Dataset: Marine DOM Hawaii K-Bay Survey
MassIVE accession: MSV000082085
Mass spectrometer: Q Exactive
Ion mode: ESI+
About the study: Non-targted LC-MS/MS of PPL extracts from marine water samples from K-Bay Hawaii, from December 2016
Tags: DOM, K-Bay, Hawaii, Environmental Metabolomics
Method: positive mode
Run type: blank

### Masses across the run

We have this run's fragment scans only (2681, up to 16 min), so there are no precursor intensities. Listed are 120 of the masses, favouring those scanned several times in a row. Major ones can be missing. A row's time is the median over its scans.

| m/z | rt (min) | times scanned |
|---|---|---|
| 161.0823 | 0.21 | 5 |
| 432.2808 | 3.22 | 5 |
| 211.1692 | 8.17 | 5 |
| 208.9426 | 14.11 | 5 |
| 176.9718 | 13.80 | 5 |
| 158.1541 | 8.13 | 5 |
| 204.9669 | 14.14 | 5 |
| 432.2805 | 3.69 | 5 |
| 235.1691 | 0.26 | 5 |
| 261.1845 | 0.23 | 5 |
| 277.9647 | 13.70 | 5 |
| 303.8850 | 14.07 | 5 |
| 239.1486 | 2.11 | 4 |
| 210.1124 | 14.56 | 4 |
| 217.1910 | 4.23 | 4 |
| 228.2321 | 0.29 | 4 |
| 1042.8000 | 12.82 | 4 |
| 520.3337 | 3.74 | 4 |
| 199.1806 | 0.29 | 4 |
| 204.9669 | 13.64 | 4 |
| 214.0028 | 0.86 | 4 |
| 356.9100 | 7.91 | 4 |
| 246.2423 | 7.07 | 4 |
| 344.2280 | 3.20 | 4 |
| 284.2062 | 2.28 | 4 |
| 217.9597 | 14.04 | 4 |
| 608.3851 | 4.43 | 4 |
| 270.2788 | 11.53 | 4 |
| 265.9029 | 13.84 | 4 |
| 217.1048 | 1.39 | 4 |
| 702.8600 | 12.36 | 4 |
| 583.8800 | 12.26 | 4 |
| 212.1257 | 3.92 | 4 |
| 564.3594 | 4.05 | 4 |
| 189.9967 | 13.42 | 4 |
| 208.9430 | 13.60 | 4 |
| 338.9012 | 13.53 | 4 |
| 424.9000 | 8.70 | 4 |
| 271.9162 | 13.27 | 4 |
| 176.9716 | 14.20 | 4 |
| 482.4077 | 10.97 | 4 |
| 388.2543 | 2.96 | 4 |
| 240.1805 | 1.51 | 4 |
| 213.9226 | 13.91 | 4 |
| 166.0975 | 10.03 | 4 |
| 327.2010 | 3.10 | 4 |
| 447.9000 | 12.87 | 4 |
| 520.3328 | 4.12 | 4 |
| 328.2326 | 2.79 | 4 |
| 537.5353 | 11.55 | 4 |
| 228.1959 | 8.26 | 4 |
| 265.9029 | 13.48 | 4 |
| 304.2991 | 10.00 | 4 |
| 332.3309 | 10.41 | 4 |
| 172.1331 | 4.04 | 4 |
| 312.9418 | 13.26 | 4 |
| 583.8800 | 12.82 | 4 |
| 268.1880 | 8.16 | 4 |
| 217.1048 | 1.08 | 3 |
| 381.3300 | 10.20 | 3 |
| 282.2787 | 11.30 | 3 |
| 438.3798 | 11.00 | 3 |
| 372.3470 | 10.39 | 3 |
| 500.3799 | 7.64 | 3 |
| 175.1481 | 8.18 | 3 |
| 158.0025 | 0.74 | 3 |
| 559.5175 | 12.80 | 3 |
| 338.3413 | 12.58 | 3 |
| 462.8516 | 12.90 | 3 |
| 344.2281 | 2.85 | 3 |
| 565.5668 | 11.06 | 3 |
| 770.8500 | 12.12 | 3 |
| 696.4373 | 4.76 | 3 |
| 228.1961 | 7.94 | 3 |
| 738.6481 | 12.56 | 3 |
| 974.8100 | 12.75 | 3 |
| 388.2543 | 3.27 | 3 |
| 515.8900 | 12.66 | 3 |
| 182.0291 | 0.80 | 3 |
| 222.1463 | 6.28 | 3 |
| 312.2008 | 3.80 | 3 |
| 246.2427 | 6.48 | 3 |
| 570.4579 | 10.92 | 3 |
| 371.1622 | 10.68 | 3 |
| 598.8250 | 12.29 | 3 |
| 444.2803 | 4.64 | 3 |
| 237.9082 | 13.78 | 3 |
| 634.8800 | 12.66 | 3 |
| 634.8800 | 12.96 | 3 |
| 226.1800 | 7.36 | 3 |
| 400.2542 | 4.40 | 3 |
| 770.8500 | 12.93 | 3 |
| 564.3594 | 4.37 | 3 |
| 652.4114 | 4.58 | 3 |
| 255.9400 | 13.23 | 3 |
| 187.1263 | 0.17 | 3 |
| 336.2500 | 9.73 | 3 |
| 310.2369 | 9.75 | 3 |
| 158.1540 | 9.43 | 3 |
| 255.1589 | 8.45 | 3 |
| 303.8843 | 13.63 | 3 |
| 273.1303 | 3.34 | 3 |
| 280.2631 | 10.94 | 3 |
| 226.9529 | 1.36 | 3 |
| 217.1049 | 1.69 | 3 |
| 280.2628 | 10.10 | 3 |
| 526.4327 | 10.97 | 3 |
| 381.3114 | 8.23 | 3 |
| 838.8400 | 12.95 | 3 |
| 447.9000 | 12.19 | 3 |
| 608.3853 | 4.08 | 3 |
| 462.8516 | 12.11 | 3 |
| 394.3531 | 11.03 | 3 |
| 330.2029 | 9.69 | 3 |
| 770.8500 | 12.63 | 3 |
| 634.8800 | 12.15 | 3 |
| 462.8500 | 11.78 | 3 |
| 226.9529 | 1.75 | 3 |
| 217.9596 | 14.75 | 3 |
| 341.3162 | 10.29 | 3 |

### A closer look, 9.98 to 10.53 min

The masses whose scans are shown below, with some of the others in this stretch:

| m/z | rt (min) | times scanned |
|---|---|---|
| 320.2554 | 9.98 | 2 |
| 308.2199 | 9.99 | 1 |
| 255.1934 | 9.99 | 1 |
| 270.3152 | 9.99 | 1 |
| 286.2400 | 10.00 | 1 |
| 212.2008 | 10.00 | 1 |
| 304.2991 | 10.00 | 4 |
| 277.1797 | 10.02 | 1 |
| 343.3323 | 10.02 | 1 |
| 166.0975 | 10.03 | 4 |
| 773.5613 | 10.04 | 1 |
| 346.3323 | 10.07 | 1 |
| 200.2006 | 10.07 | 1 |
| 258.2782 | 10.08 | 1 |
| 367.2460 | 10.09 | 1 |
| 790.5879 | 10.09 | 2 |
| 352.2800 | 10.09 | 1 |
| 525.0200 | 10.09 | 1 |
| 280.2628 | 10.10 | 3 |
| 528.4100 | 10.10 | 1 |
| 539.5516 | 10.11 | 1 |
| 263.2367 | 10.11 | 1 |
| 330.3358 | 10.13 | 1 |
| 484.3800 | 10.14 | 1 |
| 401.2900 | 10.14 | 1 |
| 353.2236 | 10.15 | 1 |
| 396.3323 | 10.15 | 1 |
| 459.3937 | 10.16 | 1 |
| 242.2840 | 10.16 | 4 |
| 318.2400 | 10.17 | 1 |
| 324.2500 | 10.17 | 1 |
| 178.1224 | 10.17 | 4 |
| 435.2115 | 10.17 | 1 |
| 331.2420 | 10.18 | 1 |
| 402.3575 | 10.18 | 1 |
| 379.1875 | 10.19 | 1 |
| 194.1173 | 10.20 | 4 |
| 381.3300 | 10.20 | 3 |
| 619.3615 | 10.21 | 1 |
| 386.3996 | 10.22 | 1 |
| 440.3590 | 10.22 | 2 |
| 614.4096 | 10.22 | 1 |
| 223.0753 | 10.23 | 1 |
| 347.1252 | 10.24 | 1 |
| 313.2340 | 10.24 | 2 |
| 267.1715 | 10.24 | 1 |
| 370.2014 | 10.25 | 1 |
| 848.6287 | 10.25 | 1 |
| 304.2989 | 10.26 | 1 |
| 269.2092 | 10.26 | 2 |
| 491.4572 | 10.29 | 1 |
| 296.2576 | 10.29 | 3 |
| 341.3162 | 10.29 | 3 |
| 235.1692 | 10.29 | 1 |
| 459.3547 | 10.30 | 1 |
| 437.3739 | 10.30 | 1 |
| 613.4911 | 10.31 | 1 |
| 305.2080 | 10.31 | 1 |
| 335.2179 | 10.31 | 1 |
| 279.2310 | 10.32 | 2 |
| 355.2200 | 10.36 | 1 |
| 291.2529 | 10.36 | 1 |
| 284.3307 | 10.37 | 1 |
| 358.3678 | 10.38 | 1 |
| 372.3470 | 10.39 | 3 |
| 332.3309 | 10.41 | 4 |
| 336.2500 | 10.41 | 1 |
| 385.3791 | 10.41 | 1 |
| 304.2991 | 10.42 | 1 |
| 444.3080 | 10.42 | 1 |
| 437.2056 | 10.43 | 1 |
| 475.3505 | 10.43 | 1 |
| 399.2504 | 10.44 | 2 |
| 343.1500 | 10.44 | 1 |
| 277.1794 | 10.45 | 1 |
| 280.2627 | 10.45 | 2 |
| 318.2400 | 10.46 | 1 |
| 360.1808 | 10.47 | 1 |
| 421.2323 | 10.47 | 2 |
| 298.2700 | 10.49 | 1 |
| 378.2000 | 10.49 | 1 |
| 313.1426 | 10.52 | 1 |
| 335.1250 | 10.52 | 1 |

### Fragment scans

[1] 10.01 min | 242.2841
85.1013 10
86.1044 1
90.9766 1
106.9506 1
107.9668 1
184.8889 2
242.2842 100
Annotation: Ion formula C16H36N+; adduct and structure open.
Assigned peaks:
- 85.1013 C6H13+ (C10H23N lost)
- 242.2842 C16H36N+ (precursor)

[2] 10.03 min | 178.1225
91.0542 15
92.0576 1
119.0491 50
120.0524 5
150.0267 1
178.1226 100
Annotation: Ion formula C11H16NO+; adduct and structure open.
Assigned peaks:
- 91.0542 C7H7+ (C4H9NO lost)
- 119.0491 C8H7O+ (C3H9N lost)
- 178.1226 C11H16NO+ (precursor)

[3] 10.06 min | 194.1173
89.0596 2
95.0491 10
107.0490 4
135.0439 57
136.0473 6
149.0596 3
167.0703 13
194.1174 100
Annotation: Ion formula C11H16NO2+; adduct and structure open.
Assigned peaks:
- 95.0491 C6H7O+ (C5H9NO lost)
- 107.0490 C7H7O+ (C4H9NO lost)
- 135.0439 C8H7O2+ (C3H9N lost)
- 149.0596 C9H9O2+ (C2H7N lost)
- 194.1174 C11H16NO2+ (precursor)

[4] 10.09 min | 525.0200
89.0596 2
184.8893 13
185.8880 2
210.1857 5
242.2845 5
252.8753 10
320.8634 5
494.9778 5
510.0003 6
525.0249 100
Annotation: Reads as inorganic or metal-containing ion.

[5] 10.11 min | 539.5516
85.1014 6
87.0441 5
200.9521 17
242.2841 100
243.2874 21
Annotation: Candidate ion formulas, none certain: C34H71N2O2+ 0.51. The first would be C34H70N2O2 as [M+H]+. Under C34H71N2O2+: fragment formulas: 242.2841 C16H36N+, 87.0441 C4H7O2+, 85.1014 C6H13+.

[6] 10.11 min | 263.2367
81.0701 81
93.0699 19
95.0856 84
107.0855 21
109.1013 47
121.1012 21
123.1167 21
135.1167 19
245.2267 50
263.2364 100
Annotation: Ion formula C18H31O+; adduct and structure open.
Assigned peaks:
- 81.0701 C6H9+ (C12H22O lost)
- 93.0699 C7H9+ (C11H22O lost)
- 95.0856 C7H11+ (C11H20O lost)
- 107.0855 C8H11+ (C10H20O lost)
- 109.1013 C8H13+ (C10H18O lost)
- 121.1012 C9H13+ (C9H18O lost)
- 123.1167 C9H15+ (C9H16O lost)
- 135.1167 C10H15+ (C8H16O lost)
- 245.2267 C18H29+ (H2O lost)
- 263.2364 C18H31O+ (precursor)

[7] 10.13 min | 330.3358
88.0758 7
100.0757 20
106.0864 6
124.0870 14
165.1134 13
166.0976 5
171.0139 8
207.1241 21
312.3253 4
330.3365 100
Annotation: Best ion formula, uncertain: C20H44NO2+. This spectrum alone may not be enough to confirm it.

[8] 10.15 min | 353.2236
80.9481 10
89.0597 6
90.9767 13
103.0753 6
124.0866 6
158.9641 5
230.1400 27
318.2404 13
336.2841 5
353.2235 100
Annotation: Fragments with one fitting formula: 124.0866 C6H10N3+, 103.0753 C5H11O2+, 89.0597 C4H9O2+. Possible markers: 89.0597 (polyethylene glycol unit).

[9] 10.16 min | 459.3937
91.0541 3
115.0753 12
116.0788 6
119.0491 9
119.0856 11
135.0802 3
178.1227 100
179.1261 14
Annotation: Candidate ion formulas, none certain: C29H51N2O2+ 0.81. The first would be C29H50N2O2 as [M+H]+. Under C29H51N2O2+: assigned product ions: 178.1227 C11H16NO+, 119.0856 C9H11+, 119.0491 C8H7O+, 115.0753 C6H11O2+.

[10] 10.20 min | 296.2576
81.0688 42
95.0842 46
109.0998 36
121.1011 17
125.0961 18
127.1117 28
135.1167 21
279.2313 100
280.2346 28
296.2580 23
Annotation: Ion formula C18H34NO2+; adduct and structure open.
Assigned peaks:
- 121.1011 C9H13+ (C9H21NO2 lost)
- 125.0961 C8H13O+ (C10H21NO lost)
- 127.1117 C8H15O+ (C10H19NO lost)
- 135.1167 C10H15+ (C8H19NO2 lost)
- 279.2313 C18H31O2+ (NH3 lost)
- 296.2580 C18H34NO2+ (precursor)

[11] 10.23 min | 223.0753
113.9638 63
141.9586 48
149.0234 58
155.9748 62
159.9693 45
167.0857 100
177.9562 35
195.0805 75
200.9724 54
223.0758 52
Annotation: C15H11O2+; most likely C15H10O2 as [M+H]+. No structure assigned. Much of the strong signal is not assigned to this ion.

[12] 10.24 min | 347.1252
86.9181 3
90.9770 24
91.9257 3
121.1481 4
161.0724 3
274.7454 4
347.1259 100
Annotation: Ion formula C20H20NaO4+; adduct and structure open. This ion alone may not settle the call.

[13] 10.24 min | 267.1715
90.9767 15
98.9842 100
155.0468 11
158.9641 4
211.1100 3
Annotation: Best structure, with high confidence: Tributyl phosphate, CCCCOP(=O)(OCCCC)OCCCC (C12H27O4P, [M+H]+).
Chance of each structure for C12H27O4P [M+H]+:
- Tributyl phosphate, CCCCOP(=O)(OCCCC)OCCCC (0.93)
- none of these (0.07)
Assigned peaks:
- 98.9842 H4O4P+ (C12H24 lost)
- 155.0468 C4H12O4P+ (C8H16 lost)

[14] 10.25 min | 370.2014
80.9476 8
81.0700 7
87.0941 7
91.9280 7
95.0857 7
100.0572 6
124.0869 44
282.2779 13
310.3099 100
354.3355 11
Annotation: Best ion formula, uncertain: C22H28NO4+. This scan alone may not settle the call. Much of the strong signal is not assigned to this ion.

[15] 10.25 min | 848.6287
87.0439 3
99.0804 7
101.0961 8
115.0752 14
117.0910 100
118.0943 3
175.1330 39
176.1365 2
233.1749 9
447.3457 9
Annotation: [M+NH4]+ of C42H86O15, probably CC(O)COC(C)COC(C)COC(C)COC(C)COC(C)COC(C)COC(C)COC(C)COC(C)COC(C)COC(C)COC(C)COC(C)CO.
Chance of each structure for C42H86O15 [M+NH4]+:
- CC(O)COC(C)COC(C)COC(C)COC(C)COC(C)COC(C)COC(C)COC(C)COC(C)COC(C)COC(C)COC(C)COC(C)CO (0.78)
- none of these (0.22)
Assigned peaks:
- 99.0804 C6H11O+
- 101.0961 C6H13O+
- 115.0752 C6H11O2+
- 117.0910 C6H13O2+
- 175.1330 C9H19O3+
- 233.1749 C12H25O4+
- 447.3457 C28H47O4+

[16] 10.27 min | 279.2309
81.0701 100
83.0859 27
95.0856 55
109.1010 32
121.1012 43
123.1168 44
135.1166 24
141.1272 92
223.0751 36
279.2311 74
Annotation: Ion formula C18H31O2+; adduct and structure open.
Assigned peaks:
- 81.0701 C6H9+ (C12H22O2 lost)
- 83.0859 C6H11+ (C12H20O2 lost)
- 95.0856 C7H11+ (C11H20O2 lost)
- 109.1010 C8H13+ (C10H18O2 lost)
- 121.1012 C9H13+ (C9H18O2 lost)
- 123.1168 C9H15+ (C9H16O2 lost)
- 135.1166 C10H15+ (C8H16O2 lost)
- 141.1272 C9H17O+ (C9H14O lost)
- 279.2311 C18H31O2+ (precursor)

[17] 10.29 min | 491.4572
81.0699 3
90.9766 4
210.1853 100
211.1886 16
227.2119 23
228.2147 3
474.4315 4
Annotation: C31H59N2O2+; most likely C31H58N2O2 as [M+H]+. No structure assigned.
Assigned peaks:
- 210.1853 C13H24NO+
- 227.2119 C13H27N2O+

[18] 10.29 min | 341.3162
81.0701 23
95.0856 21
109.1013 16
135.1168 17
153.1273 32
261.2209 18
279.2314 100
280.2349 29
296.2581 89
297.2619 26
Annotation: Candidate ion formulas, none certain: C20H41N2O2+ 0.11. Precursor loses C2H7N to 296.2581. Fragments with one fitting formula: 153.1273 C10H17O+, 135.1168 C10H15+, 109.1013 C8H13+, 95.0856 C7H11+, 81.0701 C6H9+.

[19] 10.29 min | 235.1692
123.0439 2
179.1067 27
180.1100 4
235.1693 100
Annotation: [M+H]+ of C15H22O2, probably 3,5-Ditert-butyl-4-hydroxybenzaldehyde, CC(C)(C)c1cc(C=O)cc(C(C)(C)C)c1O.
Chance of each structure for C15H22O2 [M+H]+:
- 3,5-Ditert-butyl-4-hydroxybenzaldehyde, CC(C)(C)c1cc(C=O)cc(C(C)(C)C)c1O (0.82)
- 3,5-Di-tert-butylsalicylaldehyde, CC(C)(C)c1cc(C=O)c(O)c(C(C)(C)C)c1 (0.05)
- none of these (0.13)
Assigned peaks:
- 123.0439 C7H7O2+ (C8H16 lost)
- 179.1067 C11H15O2+ (C4H8 lost)
- 235.1693 C15H23O2+ (precursor)

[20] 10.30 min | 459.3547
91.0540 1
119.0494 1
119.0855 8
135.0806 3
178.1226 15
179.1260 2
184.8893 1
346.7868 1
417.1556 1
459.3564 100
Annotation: Fragments with one fitting formula: 135.0806 C9H11O+, 119.0855 C9H11+, 91.0540 C7H7+.

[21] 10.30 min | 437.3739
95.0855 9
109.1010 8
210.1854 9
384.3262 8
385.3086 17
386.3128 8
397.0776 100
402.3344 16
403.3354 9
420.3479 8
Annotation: Fragments with one fitting formula: 109.1010 C8H13+, 95.0855 C7H11+.

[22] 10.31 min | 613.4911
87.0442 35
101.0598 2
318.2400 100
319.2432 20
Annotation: Tentatively the lipid FA 18:2;O amide (C18H33NO2, [2M+Na]+). This ion alone may not settle the call.
Assigned peaks:
- 87.0442 C4H7O2+
- 318.2400 C18H33NNaO2+

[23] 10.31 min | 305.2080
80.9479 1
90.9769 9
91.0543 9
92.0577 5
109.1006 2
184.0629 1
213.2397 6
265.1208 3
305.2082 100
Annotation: Best ion formula, uncertain: C17H30NaO3+. This ion alone may not settle the call.

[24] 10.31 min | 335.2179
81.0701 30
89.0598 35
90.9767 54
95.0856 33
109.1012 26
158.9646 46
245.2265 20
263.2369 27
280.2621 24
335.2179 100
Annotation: Best ion formula, uncertain: C18H32NaO4+. This scan alone may not settle the call.
Assigned peaks:
- 81.0701 C6H9+
- 95.0856 C7H11+
- 109.1012 C8H13+
- 335.2179 C18H32NaO4+ (precursor)

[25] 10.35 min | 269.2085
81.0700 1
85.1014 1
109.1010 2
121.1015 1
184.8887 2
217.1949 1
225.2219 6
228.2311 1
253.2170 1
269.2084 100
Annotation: Best ion formula, uncertain: C14H30NaO3+. This ion alone may not settle the call.

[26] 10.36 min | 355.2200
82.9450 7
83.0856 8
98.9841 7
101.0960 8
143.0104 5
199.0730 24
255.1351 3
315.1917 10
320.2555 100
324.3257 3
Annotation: Fragments with one fitting formula: 101.0960 C6H13O+, 83.0856 C6H11+.

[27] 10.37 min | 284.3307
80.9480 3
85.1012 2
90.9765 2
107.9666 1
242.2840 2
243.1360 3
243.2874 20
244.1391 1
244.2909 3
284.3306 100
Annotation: Precursor loses C3H6 to 242.2840. Fragments with one fitting formula: 85.1012 C6H13+.

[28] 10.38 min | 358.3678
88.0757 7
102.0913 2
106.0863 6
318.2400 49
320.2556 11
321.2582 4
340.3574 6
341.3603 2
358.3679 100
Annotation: C22H48NO2+; most likely C22H44O2 as [M+NH4]+. No structure assigned.

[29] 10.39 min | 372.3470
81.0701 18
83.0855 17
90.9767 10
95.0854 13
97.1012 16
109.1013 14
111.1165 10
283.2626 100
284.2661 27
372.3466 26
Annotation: Ion formula C22H46NO3+; adduct and structure open.
Assigned peaks:
- 81.0701 C6H9+
- 83.0855 C6H11+
- 95.0854 C7H11+
- 97.1012 C7H13+
- 109.1013 C8H13+
- 111.1165 C8H15+
- 283.2626 C18H35O2+ (C4H11NO lost)
- 372.3466 C22H46NO3+ (precursor)

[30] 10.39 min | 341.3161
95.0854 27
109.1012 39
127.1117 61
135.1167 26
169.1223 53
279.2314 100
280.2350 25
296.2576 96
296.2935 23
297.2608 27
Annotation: Best ion formula, uncertain: C20H41N2O2+.
Assigned peaks:
- 95.0854 C7H11+
- 109.1012 C8H13+
- 127.1117 C8H15O+
- 135.1167 C10H15+
- 169.1223 C10H17O2+ (C10H24N2 lost)
- 296.2576 C18H34NO2+ (C2H7N lost)

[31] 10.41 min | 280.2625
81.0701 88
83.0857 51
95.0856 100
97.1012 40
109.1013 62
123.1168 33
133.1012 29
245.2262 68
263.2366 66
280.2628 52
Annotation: Probably FA 18:2 amide, C18H33NO, as [M+H]+.
Assigned peaks:
- 81.0701 C6H9+ (C12H25NO lost)
- 83.0857 C6H11+ (C12H23NO lost)
- 95.0856 C7H11+ (C11H23NO lost)
- 97.1012 C7H13+ (C11H21NO lost)
- 109.1013 C8H13+ (C10H21NO lost)
- 123.1168 C9H15+ (C9H19NO lost)
- 133.1012 C10H13+
- 245.2262 C18H29+ (H2O + NH3 lost)
- 263.2366 C18H31O+ (NH3 lost)
- 280.2628 C18H34NO+ (precursor)

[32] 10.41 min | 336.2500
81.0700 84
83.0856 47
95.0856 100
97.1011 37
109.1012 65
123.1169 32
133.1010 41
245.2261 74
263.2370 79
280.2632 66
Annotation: Best ion formula, uncertain: C18H35NNaO3+. This scan alone may not settle the call.
Assigned peaks:
- 81.0700 C6H9+
- 83.0856 C6H11+
- 95.0856 C7H11+
- 97.1011 C7H13+
- 109.1012 C8H13+
- 123.1169 C9H15+
- 133.1010 C10H13+
- 245.2261 C18H29+
- 263.2370 C18H31O+

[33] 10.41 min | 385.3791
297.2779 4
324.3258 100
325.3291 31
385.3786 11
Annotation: C23H49N2O2+; most likely C23H48N2O2 as [M+H]+. No structure assigned.
Chance of each structure for C23H48N2O2 [M+H]+:
- N,N-dimethyl-3-(octadecanoylamino)propan-1-amine oxide, CCCCCCCCCCCCCCCCCC(=O)NCCC[N+](C)(C)[O-] (0.49)
- none of these (0.51)
Assigned peaks:
- 324.3258 C21H42NO+ (C2H7NO lost)
- 385.3786 C23H49N2O2+ (precursor)

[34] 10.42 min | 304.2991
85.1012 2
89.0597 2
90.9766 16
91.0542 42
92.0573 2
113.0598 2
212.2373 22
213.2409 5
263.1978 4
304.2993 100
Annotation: Ion formula C21H38N+; adduct and structure open. This scan alone may not settle the call.
Assigned peaks:
- 91.0542 C7H7+
- 212.2373 C14H30N+ (C7H8 lost)
- 304.2993 C21H38N+ (precursor)

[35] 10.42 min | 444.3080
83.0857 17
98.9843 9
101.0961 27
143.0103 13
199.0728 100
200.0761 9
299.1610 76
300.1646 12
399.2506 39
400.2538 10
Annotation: C20H47NO7P+; most likely C20H43O7P as [M+NH4]+. No structure assigned.
Chance of each structure for C20H43O7P [M+NH4]+:
- CCCCCCOCCOP(=O)(OCCOCCCC)OCCOCCCC (in silico) (0.10)
- none of these (0.90)
Assigned peaks:
- 83.0857 C6H11+
- 98.9843 H4O4P+
- 101.0961 C6H13O+
- 143.0103 C2H8O5P+
- 199.0728 C6H16O5P+
- 299.1610 C12H28O6P+ (C8H19NO lost)
- 399.2506 C18H40O7P+ (C2H7N lost)

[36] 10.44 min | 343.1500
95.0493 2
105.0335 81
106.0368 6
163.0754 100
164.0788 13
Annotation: Candidate ion formulas, none certain: C15H23N2O7+ 0.69. The first would be C15H22N2O7 as [M+H]+. Under C15H23N2O7+: assigned product ions: 163.0754 C10H11O2+, 105.0335 C7H5O+.

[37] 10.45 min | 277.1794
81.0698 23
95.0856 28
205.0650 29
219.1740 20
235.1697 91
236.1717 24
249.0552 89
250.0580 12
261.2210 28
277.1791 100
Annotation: Best ion formula, uncertain: C17H25O3+.
Chance of each structure for C17H24O3 [M+H]+:
- Onchidal, C=C1CCCC(C)(C)C1CC=C(C=O)C=COC(C)=O (0.14)
- C=CCC(C(=O)O)C(=O)C=CC1C(C)=CCCC1(C)C (0.04)
- none of these (0.82)
Assigned peaks:
- 81.0698 C6H9+ (C11H16O3 lost)
- 95.0856 C7H11+ (C10H14O3 lost)
- 219.1740 C15H23O+ (C2H2O2 lost)
- 235.1697 C15H23O2+ (C2H2O lost)
- 277.1791 C17H25O3+ (precursor)

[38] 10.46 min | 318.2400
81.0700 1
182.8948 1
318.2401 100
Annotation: Ion formula C18H33NNaO2+; adduct and structure open. This ion alone may not settle the call.

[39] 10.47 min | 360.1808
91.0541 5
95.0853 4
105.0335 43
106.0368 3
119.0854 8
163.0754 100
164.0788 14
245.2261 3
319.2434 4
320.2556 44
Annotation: [M+NH4]+ of C20H22O5; best candidate, uncertain: Di(propylene glycol) dibenzoate, CC(COCC(C)OC(=O)c1ccccc1)OC(=O)c1ccccc1.
Chance of each structure for C20H22O5 [M+NH4]+:
- Di(propylene glycol) dibenzoate, CC(COCC(C)OC(=O)c1ccccc1)OC(=O)c1ccccc1 (0.60)
- 2-(2-benzoyloxypropoxy)propyl benzoate, CC(COC(=O)c1ccccc1)OCC(C)OC(=O)c1ccccc1 (0.14)
- 2-(1-benzoyloxypropan-2-yloxy)propyl benzoate, CC(COC(=O)c1ccccc1)OC(C)COC(=O)c1ccccc1 (0.06)
- 3-(3-benzoyloxypropoxy)propyl benzoate, O=C(OCCCOCCCOC(=O)c1ccccc1)c1ccccc1 (0.04)
- none of these (0.16)
Assigned peaks:
- 91.0541 C7H7+
- 95.0853 C7H11+
- 105.0335 C7H5O+
- 119.0854 C9H11+
- 163.0754 C10H11O2+ (C10H15NO3 lost)

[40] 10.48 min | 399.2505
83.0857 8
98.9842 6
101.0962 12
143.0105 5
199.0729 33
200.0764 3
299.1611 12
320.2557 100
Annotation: Ion formula C18H40O7P+; adduct and structure open.

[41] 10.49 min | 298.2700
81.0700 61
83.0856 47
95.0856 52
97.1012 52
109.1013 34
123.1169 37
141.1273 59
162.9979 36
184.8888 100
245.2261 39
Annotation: Fragments with one fitting formula: 97.1012 C7H13+, 95.0856 C7H11+, 83.0856 C6H11+, 81.0700 C6H9+.

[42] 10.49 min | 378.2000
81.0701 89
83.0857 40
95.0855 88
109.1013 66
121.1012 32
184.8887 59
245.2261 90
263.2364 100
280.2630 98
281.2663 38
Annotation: Fragments with one fitting formula: 121.1012 C9H13+, 109.1013 C8H13+, 95.0855 C7H11+, 83.0857 C6H11+, 81.0701 C6H9+.

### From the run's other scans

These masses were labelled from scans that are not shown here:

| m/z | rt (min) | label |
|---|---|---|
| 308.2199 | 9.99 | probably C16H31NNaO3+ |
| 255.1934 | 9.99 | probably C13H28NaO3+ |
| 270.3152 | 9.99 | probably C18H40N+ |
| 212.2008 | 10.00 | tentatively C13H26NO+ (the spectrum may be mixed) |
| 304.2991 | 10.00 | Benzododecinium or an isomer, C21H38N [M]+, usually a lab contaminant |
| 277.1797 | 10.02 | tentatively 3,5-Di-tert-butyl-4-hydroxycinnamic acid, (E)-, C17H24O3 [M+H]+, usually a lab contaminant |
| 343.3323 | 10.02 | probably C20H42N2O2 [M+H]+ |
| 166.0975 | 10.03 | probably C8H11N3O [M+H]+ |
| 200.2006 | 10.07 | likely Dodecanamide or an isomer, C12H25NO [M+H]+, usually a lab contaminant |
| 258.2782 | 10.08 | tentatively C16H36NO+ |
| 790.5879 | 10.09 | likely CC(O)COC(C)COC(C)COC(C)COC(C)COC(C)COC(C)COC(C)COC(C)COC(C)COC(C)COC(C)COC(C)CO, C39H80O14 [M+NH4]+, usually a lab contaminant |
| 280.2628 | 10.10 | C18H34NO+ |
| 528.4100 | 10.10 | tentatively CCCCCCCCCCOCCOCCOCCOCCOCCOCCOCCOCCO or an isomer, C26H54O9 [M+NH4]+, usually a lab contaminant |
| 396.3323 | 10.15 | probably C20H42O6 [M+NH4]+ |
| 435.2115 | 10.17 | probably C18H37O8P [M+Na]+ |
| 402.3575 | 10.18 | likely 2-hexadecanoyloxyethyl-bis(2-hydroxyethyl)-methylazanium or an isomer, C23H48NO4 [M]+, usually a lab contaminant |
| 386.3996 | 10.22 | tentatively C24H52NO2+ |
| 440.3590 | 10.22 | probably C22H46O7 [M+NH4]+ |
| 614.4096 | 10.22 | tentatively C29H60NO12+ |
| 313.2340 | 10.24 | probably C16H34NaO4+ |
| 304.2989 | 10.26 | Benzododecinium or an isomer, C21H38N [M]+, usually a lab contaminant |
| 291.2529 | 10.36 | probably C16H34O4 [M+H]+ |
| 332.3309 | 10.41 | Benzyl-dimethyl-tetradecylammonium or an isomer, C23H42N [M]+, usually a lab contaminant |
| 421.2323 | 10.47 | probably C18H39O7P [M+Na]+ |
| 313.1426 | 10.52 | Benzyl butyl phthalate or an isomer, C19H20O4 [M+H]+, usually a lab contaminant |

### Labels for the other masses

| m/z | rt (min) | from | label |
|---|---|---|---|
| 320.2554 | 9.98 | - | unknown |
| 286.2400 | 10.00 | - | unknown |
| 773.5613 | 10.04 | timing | probably [M+H]+ of the molecule that gives 790.5879 (C39H80O14), usually a lab contaminant |
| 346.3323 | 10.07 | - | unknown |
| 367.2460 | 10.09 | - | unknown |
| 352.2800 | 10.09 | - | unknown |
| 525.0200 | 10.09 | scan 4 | probably an inorganic or metal-containing ion |
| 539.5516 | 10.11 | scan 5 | unknown |
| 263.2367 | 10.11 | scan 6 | C18H31O+ |
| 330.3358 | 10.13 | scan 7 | tentatively C20H44NO2+ |
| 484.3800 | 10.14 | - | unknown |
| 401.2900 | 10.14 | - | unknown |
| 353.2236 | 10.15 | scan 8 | unknown |
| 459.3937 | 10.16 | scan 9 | unknown |
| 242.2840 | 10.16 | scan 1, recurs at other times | C16H36N+ (perhaps background, or a peak's tail) |
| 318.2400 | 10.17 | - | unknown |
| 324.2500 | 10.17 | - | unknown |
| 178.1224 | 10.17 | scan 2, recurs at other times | C11H16NO+ (perhaps background, or a peak's tail) |
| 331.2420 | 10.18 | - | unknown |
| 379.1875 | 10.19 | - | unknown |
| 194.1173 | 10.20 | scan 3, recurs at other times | C11H16NO2+ (perhaps background, or a peak's tail) |
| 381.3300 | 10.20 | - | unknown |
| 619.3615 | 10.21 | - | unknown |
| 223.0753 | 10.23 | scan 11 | probably C15H10O2 [M+H]+ (the spectrum may be mixed) |
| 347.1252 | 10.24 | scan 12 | probably C20H20NaO4+ |
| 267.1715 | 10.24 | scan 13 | Tributyl phosphate, C12H27O4P [M+H]+, usually a lab contaminant |
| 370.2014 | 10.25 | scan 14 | tentatively C22H28NO4+ (the spectrum may be mixed) |
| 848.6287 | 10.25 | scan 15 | likely CC(O)COC(C)COC(C)COC(C)COC(C)COC(C)COC(C)COC(C)COC(C)COC(C)COC(C)COC(C)COC(C)COC(C)CO, C42H86O15 [M+NH4]+, usually a lab contaminant |
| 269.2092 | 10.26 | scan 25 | tentatively C14H30NaO3+ |
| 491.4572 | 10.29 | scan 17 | probably C31H58N2O2 [M+H]+ |
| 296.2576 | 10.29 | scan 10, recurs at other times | C18H34NO2+ (perhaps background, or a peak's tail) |
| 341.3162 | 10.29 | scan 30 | tentatively C20H41N2O2+ |
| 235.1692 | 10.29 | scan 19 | likely 3,5-Ditert-butyl-4-hydroxybenzaldehyde, C15H22O2 [M+H]+, usually a lab contaminant |
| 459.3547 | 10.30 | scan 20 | unknown |
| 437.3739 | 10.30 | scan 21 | unknown |
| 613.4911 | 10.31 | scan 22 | tentatively FA 18:2;O amide, C18H33NO2 [2M+Na]+ |
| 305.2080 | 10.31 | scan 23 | tentatively C17H30NaO3+ |
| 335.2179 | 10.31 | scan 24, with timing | tentatively C18H32NaO4+, though it may just be [M+2Na-H]+ of the molecule that gives 291.2529 (C16H34O4) |
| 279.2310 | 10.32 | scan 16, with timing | probably [M+H-NH3]+ of the molecule that gives 613.4911 (tentatively FA 18:2;O amide) |
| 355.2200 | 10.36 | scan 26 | unknown |
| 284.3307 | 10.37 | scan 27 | unknown |
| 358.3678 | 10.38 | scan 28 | probably C22H44O2 [M+NH4]+ |
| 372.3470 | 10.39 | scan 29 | C22H46NO3+ |
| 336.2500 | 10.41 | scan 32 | tentatively C18H35NNaO3+ |
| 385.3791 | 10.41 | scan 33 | probably C23H48N2O2 [M+H]+ |
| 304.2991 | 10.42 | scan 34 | probably C21H38N+ |
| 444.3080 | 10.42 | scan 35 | probably C20H43O7P [M+NH4]+ |
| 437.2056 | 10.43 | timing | probably [M+K]+ of the molecule that gives 421.2323 (C18H39O7P) |
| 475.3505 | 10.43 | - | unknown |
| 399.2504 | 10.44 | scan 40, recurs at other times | probably C18H40O7P+ (perhaps background, or a peak's tail) |
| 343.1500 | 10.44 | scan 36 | unknown |
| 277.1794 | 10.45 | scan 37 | tentatively C17H25O3+ |
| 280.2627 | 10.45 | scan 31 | likely FA 18:2 amide, C18H33NO [M+H]+ |
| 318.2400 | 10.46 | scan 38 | probably C18H33NNaO2+ |
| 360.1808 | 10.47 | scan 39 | tentatively Di(propylene glycol) dibenzoate, C20H22O5 [M+NH4]+, usually a lab contaminant |
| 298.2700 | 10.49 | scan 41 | unknown |
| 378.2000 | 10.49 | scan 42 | unknown |
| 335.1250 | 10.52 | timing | probably [M+Na]+ of the molecule that gives 313.1426 (Benzyl butyl phthalate or an isomer), usually a lab contaminant |

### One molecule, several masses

- At 10.09 min, 2 masses probably come from one molecule, likely CC(O)COC(C)COC(C)COC(C)COC(C)COC(C)COC(C)COC(C)COC(C)COC(C)COC(C)COC(C)COC(C)CO (C39H80O14), usually a lab contaminant: 790.5879 [M+NH4]+ and 773.5613 [M+H]+.
- At 10.31 min, 2 masses probably come from one molecule, tentatively FA 18:2;O amide (C18H33NO2): 613.4911 [2M+Na]+ and 279.2310 [M+H-NH3]+.
- At 10.47 min, 2 masses probably come from one molecule, C18H39O7P: 421.2323 [M+Na]+ and 437.2056 [M+K]+.
- At 10.52 min, 2 masses probably come from one molecule, Benzyl butyl phthalate or an isomer (C19H20O4), usually a lab contaminant: 313.1426 [M+H]+ and 335.1250 [M+Na]+.